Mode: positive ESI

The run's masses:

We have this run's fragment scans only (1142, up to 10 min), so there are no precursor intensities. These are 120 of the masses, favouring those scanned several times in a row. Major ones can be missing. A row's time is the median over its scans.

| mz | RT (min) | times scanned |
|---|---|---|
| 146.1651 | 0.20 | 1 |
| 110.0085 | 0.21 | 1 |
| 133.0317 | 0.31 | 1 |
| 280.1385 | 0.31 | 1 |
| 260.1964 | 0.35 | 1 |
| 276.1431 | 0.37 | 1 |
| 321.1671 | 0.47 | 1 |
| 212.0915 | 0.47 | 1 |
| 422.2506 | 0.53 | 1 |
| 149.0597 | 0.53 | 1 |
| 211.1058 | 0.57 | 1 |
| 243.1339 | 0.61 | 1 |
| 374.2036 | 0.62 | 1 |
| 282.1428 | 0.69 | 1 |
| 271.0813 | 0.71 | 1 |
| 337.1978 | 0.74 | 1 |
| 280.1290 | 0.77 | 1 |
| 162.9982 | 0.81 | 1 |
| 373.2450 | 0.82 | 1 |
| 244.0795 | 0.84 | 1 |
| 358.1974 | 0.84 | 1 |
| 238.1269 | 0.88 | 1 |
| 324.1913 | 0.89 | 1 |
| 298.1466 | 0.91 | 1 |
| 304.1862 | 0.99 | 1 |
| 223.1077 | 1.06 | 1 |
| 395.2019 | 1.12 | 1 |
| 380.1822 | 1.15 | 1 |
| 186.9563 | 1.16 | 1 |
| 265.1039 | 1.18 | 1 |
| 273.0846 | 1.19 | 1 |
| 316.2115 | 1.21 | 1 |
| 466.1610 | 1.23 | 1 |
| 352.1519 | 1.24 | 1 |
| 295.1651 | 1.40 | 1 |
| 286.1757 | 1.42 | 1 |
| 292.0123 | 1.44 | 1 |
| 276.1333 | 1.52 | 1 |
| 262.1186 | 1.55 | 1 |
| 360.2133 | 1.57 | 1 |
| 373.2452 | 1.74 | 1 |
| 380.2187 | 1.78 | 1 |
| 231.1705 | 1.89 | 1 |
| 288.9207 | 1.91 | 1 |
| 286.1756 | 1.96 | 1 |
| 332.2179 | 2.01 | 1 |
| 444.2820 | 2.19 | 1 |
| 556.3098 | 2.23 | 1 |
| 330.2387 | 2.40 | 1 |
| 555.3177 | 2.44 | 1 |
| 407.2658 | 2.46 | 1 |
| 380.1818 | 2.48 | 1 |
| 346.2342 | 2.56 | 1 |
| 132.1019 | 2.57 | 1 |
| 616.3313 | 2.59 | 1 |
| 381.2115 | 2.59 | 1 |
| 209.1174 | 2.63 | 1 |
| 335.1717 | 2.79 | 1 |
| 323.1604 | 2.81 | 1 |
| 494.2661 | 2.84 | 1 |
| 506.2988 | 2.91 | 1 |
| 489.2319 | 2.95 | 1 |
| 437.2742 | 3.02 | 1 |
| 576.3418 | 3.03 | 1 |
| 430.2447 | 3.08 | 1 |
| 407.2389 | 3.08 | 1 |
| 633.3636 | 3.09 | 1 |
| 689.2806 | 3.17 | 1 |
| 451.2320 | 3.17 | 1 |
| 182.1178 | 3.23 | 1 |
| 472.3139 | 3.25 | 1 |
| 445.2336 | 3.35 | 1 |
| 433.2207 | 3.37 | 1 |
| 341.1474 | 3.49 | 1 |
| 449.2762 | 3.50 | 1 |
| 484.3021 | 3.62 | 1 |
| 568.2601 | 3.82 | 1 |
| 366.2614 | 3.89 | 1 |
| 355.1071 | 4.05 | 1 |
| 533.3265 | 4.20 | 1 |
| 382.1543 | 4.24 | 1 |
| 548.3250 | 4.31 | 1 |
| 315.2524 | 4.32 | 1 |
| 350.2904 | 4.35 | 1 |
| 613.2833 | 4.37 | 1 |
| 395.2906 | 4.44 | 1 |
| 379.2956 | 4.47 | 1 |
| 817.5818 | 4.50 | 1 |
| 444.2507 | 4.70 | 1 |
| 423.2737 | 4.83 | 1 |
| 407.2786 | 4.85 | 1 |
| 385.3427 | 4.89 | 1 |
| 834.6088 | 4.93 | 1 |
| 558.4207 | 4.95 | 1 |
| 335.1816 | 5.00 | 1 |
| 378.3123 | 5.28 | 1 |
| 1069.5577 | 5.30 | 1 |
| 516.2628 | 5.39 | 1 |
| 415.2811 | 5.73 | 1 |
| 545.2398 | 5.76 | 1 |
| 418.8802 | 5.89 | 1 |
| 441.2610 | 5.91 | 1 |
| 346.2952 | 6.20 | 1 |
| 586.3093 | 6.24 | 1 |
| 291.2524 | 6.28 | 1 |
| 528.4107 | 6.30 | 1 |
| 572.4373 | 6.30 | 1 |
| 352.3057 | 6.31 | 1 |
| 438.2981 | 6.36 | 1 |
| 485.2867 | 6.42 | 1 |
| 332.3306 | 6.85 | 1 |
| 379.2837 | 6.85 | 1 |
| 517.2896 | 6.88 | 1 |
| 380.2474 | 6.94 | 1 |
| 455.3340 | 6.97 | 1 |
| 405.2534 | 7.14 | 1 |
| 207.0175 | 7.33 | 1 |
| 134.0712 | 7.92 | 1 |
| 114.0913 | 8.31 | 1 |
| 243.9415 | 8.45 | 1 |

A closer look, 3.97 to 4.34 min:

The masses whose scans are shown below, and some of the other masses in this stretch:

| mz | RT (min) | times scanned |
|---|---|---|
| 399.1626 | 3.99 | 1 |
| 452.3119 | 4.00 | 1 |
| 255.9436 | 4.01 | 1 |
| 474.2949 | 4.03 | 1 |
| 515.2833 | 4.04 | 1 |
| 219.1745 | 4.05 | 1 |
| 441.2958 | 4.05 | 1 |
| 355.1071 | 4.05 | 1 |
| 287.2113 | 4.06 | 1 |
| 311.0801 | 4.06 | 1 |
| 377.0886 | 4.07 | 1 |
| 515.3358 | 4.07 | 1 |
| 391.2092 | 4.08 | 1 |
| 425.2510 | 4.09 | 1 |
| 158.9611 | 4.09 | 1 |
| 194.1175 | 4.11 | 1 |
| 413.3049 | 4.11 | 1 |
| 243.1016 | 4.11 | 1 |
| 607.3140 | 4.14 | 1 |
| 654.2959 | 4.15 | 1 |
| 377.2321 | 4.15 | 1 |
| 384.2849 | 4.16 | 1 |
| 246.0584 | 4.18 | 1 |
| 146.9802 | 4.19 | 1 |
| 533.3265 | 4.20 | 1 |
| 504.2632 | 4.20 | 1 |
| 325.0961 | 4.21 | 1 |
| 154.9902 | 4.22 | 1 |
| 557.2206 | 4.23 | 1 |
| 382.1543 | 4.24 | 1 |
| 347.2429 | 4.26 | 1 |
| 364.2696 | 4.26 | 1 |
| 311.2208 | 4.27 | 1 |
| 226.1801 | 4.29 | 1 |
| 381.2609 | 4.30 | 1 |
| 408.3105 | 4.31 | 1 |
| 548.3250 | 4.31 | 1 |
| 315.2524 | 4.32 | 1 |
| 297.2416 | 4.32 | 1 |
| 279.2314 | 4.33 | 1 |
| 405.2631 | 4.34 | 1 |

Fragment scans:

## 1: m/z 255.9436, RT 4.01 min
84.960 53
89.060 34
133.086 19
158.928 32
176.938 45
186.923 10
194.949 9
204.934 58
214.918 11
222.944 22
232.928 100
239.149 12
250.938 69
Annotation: Reads as inorganic or metal-containing ion.

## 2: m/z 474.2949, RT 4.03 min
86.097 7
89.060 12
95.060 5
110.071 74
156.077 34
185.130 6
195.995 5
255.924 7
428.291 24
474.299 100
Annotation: Neutral losses: CH2O2 to 428.291. By mass alone: 95.060 C5H7N2+, 89.060 C4H9O2+, 86.097 C5H12N+.

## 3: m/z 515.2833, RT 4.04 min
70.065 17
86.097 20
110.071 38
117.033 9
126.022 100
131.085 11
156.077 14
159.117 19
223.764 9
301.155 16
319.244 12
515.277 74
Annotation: By mass alone: 159.117 C12H15+, 131.085 C10H11+, 110.071 C5H8N3+, 86.097 C5H12N+, 70.065 C4H8N+.

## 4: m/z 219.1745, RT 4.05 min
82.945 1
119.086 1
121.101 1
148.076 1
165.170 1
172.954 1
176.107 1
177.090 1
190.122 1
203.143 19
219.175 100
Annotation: The ion is C15H23O+. This scan alone may not settle the call.
Possible structures for C15H22O [M+H]+ (probability):
- beta-Sinensal, C=CC(=C)CCC=C(C)CCC=C(C)C=O, p=26%
- C=C(C)C1(CCC=C=O)CCC(C)=CC1C, p=5%
- Nootkatone, C=C(C)C1CCC2=CC(=O)CC(C)C2(C)C1, p=5%
- not listed, p=64%
Peak assignments:
- 121.101 C9H13+
- 203.143 C14H19O+
- 219.175 C15H23O+ (precursor)

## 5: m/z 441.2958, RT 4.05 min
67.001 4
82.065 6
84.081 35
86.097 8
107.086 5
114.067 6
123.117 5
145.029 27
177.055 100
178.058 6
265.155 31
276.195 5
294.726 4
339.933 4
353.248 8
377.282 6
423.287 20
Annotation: Best ion formula, uncertain: C23H41N2O6+. Another ion of the same compound would help confirm this.
Peak assignments:
- 82.065 C5H8N+
- 84.081 C5H10N+
- 86.097 C5H12N+
- 107.086 C8H11+
- 123.117 C9H15+
- 145.029 C9H5O2+
- 177.055 C10H9O3+
- 265.155 C14H21N2O3+
- 276.195 C17H26NO2+
- 377.282 C22H37N2O3+
- 423.287 C23H39N2O5+

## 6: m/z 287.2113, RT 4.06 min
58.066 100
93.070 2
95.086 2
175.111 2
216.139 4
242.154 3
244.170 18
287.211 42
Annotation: Formula candidates: C18H27N2O+ 0.90. Top candidate: [M+H]+ of C18H26N2O. If C18H27N2O+: assigned product ions: 244.170 C16H22NO+, 58.066 C3H8N+.

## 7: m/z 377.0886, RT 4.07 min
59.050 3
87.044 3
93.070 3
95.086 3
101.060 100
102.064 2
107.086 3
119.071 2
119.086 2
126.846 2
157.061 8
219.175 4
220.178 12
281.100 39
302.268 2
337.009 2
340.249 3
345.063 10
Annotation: C14H18N4NaO5S+; most likely C14H18N4O5S as [M+Na]+. No structure assigned. Another ion of the same compound would help confirm this.
Peak assignments:
- 101.060 C5H9O2+
- 157.061 C6H9N2O3+
- 281.100 C13H14N4NaO2+
- 345.063 C13H14N4NaO4S+

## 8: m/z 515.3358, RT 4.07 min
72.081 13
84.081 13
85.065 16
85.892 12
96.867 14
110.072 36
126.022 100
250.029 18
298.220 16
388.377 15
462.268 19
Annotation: By mass alone: 85.065 C5H9O+, 84.081 C5H10N+, 72.081 C4H10N+.

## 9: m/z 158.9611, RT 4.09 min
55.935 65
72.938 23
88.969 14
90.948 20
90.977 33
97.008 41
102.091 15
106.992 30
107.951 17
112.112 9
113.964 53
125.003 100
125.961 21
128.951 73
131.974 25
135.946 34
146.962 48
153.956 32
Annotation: Reads as inorganic or metal-containing ion.

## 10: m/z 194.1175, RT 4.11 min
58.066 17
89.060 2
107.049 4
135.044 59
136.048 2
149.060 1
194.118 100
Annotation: Tentatively (4-carboxyphenyl)methyl-trimethylazanium, C[N+](C)(C)Cc1ccc(C(=O)O)cc1 (C11H16NO2, [M]+).
Possible structures for C11H16NO2 [M]+ (probability):
- (4-carboxyphenyl)methyl-trimethylazanium, C[N+](C)(C)Cc1ccc(C(=O)O)cc1, p=58%
- (3-carboxyphenyl)methyl-trimethylazanium, C[N+](C)(C)Cc1cccc(C(=O)O)c1, p=6%
- not listed, p=36%
Peak assignments:
- 58.066 C3H8N+
- 107.049 C7H7O+
- 135.044 C8H7O2+
- 194.118 C11H16NO2+ (precursor)

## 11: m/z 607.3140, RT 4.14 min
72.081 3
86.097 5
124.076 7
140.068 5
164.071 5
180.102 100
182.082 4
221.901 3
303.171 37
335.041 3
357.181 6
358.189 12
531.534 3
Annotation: C33H43N4O7+; most likely C33H42N4O7 as [M+H]+. No structure assigned.
Peak assignments:
- 86.097 C5H12N+
- 124.076 C7H10NO+
- 164.071 C9H10NO2+
- 180.102 C10H14NO2+
- 303.171 C17H23N2O3+
- 357.181 C20H25N2O4+
- 358.189 C20H26N2O4+•

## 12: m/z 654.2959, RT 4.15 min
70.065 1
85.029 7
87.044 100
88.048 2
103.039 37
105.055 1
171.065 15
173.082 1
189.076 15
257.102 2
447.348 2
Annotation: Best ion formula, uncertain: C28H48NO16+.
Peak assignments:
- 85.029 C4H5O2+
- 87.044 C4H7O2+
- 103.039 C4H7O3+
- 171.065 C8H11O4+
- 189.076 C8H13O5+

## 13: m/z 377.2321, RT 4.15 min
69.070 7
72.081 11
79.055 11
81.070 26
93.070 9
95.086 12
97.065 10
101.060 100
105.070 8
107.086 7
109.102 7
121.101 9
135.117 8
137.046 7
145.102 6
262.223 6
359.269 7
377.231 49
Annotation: Best ion formula, uncertain: C22H33O5+.
Peak assignments:
- 69.070 C5H9+
- 79.055 C6H7+
- 81.070 C6H9+
- 93.070 C7H9+
- 95.086 C7H11+
- 97.065 C6H9O+
- 101.060 C5H9O2+
- 105.070 C8H9+
- 107.086 C8H11+
- 109.102 C8H13+
- 121.101 C9H13+
- 135.117 C10H15+
- 377.231 C22H33O5+ (precursor)

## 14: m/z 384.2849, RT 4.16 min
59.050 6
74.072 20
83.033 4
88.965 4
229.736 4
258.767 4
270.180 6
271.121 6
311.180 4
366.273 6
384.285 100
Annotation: Best ion formula, uncertain: C20H38N3O4+. This scan alone may not settle the call.

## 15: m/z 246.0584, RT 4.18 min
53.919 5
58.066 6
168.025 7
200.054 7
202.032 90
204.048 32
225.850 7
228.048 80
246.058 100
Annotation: C13H12NO2S+; most likely C13H11NO2S as [M+H]+. No structure assigned.
Peak assignments:
- 200.054 C12H10NS+
- 202.032 C11H8NOS+
- 204.048 C11H10NOS+
- 228.048 C13H10NOS+
- 246.058 C13H12NO2S+ (precursor)

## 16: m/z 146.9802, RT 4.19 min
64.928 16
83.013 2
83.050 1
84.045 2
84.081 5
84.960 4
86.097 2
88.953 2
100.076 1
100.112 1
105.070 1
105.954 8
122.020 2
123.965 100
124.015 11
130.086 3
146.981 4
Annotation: Reads as inorganic or metal-containing ion. This scan alone may not settle the call.

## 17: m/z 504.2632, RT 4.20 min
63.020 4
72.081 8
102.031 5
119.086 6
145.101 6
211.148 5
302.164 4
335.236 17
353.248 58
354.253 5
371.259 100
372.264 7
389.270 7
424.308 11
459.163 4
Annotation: C24H42NO8S+; most likely C24H38O8S as [M+NH4]+. No structure assigned.

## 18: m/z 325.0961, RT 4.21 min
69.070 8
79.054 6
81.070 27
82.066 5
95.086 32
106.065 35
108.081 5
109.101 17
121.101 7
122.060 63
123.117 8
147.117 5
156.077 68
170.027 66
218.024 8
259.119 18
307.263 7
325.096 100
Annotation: C13H17N4O4S+; most likely C13H16N4O4S as [M+H]+. No structure assigned. This scan alone may not settle the call.
Possible structures for C13H16N4O4S [M+H]+ (probability):
- CNc1ccc(S(=O)(=O)Nc2cc(OC)nc(OC)n2)cc1 (in silico), p=13%
- not listed, p=87%
Peak assignments:
- 69.070 C5H9+
- 79.054 C6H7+
- 81.070 C6H9+
- 82.066 C5H8N+
- 95.086 C7H11+
- 106.065 C7H8N+
- 108.081 C7H10N+
- 109.101 C8H13+
- 121.101 C9H13+
- 122.060 C7H8NO+
- 123.117 C9H15+
- 147.117 C11H15+
- 156.077 C6H10N3O2+
- 170.027 C7H8NO2S+
- 218.024 C6H8N3O4S+
- 259.119 C13H15N4O2+
- 325.096 C13H17N4O4S+ (precursor)

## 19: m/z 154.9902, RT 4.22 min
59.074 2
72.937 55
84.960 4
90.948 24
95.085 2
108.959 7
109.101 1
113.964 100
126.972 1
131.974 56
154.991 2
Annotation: Reads as inorganic or metal-containing ion.

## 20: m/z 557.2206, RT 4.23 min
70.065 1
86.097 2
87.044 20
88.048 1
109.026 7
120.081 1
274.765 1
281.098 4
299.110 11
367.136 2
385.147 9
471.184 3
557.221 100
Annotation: By mass alone: 120.081 C8H10N+, 87.044 C4H7O2+, 86.097 C5H12N+, 70.065 C4H8N+.

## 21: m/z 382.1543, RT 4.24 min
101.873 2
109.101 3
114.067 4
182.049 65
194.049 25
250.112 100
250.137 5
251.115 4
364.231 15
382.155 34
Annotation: Likely CSc1nc(NCC=C(C)C)c2ncn(C3OC(CO)C(O)C3O)c2n1 (C16H23N5O4S, [M+H]+).
Possible structures for C16H23N5O4S [M+H]+ (probability):
- CSc1nc(NCC=C(C)C)c2ncn(C3OC(CO)C(O)C3O)c2n1, p=74%
- not listed, p=26%
Peak assignments:
- 114.067 C4H8N3O+
- 182.049 C6H8N5S+
- 194.049 C7H8N5S+
- 250.112 C11H16N5S+
- 250.137 C13H20N3S+
- 382.155 C16H24N5O4S+ (precursor)

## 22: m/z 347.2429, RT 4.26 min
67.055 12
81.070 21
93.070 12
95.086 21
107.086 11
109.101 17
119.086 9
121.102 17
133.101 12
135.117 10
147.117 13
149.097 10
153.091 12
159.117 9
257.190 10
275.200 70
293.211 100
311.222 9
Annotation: C18H35O6+; most likely C18H34O6 as [M+H]+. No structure assigned. Class: Fatty Acyls.
Peak assignments:
- 67.055 C5H7+
- 81.070 C6H9+
- 93.070 C7H9+
- 95.086 C7H11+
- 107.086 C8H11+
- 109.101 C8H13+
- 119.086 C9H11+
- 121.102 C9H13+
- 133.101 C10H13+
- 135.117 C10H15+
- 147.117 C11H15+
- 149.097 C10H13O+
- 153.091 C9H13O2+
- 159.117 C12H15+
- 257.190 C18H25O+
- 275.200 C18H27O2+
- 293.211 C18H29O3+
- 311.222 C18H31O4+

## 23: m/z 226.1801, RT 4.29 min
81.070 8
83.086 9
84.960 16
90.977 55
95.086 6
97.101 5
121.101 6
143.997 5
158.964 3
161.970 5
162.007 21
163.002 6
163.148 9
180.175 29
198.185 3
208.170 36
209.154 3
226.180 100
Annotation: Best ion formula, uncertain: C13H24NO2+.
Peak assignments:
- 81.070 C6H9+
- 83.086 C6H11+
- 95.086 C7H11+
- 97.101 C7H13+
- 121.101 C9H13+
- 163.148 C12H19+
- 180.175 C12H22N+
- 198.185 C12H24NO+
- 208.170 C13H22NO+
- 209.154 C13H21O2+
- 226.180 C13H24NO2+ (precursor)

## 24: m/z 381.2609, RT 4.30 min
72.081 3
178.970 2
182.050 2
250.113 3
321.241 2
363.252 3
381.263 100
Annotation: Best ion formula, uncertain: C22H37O5+. This scan alone may not settle the call.

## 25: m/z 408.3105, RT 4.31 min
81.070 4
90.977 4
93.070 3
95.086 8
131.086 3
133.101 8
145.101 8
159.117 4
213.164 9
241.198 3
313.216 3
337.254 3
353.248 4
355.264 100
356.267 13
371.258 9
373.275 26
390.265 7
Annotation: [M+NH4]+ of C24H38O4; a weak lead is 7alpha-hydroxy-3-oxo-5beta-cholan-24-oate, CC(CCC(=O)O)C1CCC2C3C(O)CC4CC(=O)CCC4(C)C3CCC12C or something close to it. Class: Steroids and steroid derivatives.
Peak assignments:
- 95.086 C7H11+
- 133.101 C10H13+
- 145.101 C11H13+
- 159.117 C12H15+
- 213.164 C16H21+
- 355.264 C24H35O2+
- 373.275 C24H37O3+

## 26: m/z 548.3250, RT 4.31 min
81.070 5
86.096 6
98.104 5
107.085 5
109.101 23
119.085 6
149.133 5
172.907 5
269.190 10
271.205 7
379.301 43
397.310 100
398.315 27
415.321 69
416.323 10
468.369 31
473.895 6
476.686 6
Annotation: The ion is C27H50NO8S+.

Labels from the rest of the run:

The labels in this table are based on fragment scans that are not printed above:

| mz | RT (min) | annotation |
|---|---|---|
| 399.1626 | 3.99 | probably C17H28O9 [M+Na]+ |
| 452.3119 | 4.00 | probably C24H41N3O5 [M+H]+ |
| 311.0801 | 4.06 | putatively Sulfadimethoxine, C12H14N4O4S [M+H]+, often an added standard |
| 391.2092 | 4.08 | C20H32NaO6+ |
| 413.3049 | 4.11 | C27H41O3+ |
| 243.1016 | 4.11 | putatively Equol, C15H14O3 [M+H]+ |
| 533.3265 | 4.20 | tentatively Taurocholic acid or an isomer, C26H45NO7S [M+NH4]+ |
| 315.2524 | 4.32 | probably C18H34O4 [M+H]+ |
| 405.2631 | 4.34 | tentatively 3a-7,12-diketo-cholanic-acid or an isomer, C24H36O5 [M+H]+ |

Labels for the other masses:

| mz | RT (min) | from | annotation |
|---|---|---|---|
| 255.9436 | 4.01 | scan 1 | probably an inorganic or metal-containing ion |
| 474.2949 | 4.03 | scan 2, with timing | probably [M+Na]+ of the molecule that gives 452.3119 (C24H41N3O5) |
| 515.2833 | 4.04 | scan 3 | unlabelled |
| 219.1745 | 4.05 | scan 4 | probably C15H23O+ |
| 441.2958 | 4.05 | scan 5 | tentatively C23H41N2O6+ |
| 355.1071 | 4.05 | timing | probably [M+H]+ of the molecule that gives 377.0886 (C14H18N4O5S) |
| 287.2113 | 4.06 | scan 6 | unlabelled |
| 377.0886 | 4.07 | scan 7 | probably C14H18N4O5S [M+Na]+ |
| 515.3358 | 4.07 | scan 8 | unlabelled |
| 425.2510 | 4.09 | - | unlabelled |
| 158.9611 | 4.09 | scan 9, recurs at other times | probably an inorganic or metal-containing ion (perhaps background, or a peak's tail) |
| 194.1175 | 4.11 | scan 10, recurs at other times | tentatively (4-carboxyphenyl)methyl-trimethylazanium, C11H16NO2 [M]+, usually a lab contaminant (perhaps background, or a peak's tail) |
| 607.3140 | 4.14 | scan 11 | probably C33H42N4O7 [M+H]+ |
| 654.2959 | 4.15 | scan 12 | tentatively C28H48NO16+ |
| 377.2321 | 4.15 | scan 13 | tentatively C22H33O5+ |
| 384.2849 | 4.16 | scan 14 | tentatively C20H38N3O4+ |
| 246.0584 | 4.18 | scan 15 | probably C13H11NO2S [M+H]+ |
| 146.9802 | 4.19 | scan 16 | probably an inorganic or metal-containing ion |
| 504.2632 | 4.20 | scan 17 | probably C24H38O8S [M+NH4]+ |
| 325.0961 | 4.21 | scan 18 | probably C13H16N4O4S [M+H]+ |
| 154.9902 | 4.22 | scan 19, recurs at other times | probably an inorganic or metal-containing ion (perhaps background, or a peak's tail) |
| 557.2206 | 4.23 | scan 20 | unlabelled |
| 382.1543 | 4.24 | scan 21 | likely CSc1nc(NCC=C(C)C)c2ncn(C3OC(CO)C(O)C3O)c2n1, C16H23N5O4S [M+H]+ |
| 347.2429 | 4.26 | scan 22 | probably C18H34O6 [M+H]+ |
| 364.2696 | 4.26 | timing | probably [M+NH4]+ of the molecule that gives 347.2429 (C18H34O6) |
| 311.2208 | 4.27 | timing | probably [M+H-2H2O]+ of the molecule that gives 347.2429 (C18H34O6) |
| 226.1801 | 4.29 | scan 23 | tentatively C13H24NO2+ |
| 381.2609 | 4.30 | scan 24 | tentatively C22H37O5+ |
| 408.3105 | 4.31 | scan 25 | tentatively 7alpha-hydroxy-3-oxo-5beta-cholan-24-oate or an isomer, C24H38O4 [M+NH4]+ |
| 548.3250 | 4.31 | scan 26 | probably C27H50NO8S+ |
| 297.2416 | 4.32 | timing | probably [M+H-H2O]+ of the molecule that gives 315.2524 (C18H34O4) |
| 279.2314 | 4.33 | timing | probably [M+H-2H2O]+ of the molecule that gives 315.2524 (C18H34O4) |

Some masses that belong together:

- At 4.00 min, 2 masses probably come from one molecule, C24H41N3O5: 452.3119 [M+H]+ and 474.2949 [M+Na]+.
- At 4.07 min, 2 masses probably come from one molecule, C14H18N4O5S: 377.0886 [M+Na]+ and 355.1071 [M+H]+.
- At 4.26 min, 3 masses probably come from one molecule, C18H34O6: 347.2429 [M+H]+, 364.2696 [M+NH4]+ and 311.2208 [M+H-2H2O]+.
- At 4.32 min, 3 masses probably come from one molecule, C18H34O4: 315.2524 [M+H]+, 297.2416 [M+H-H2O]+ and 279.2314 [M+H-2H2O]+.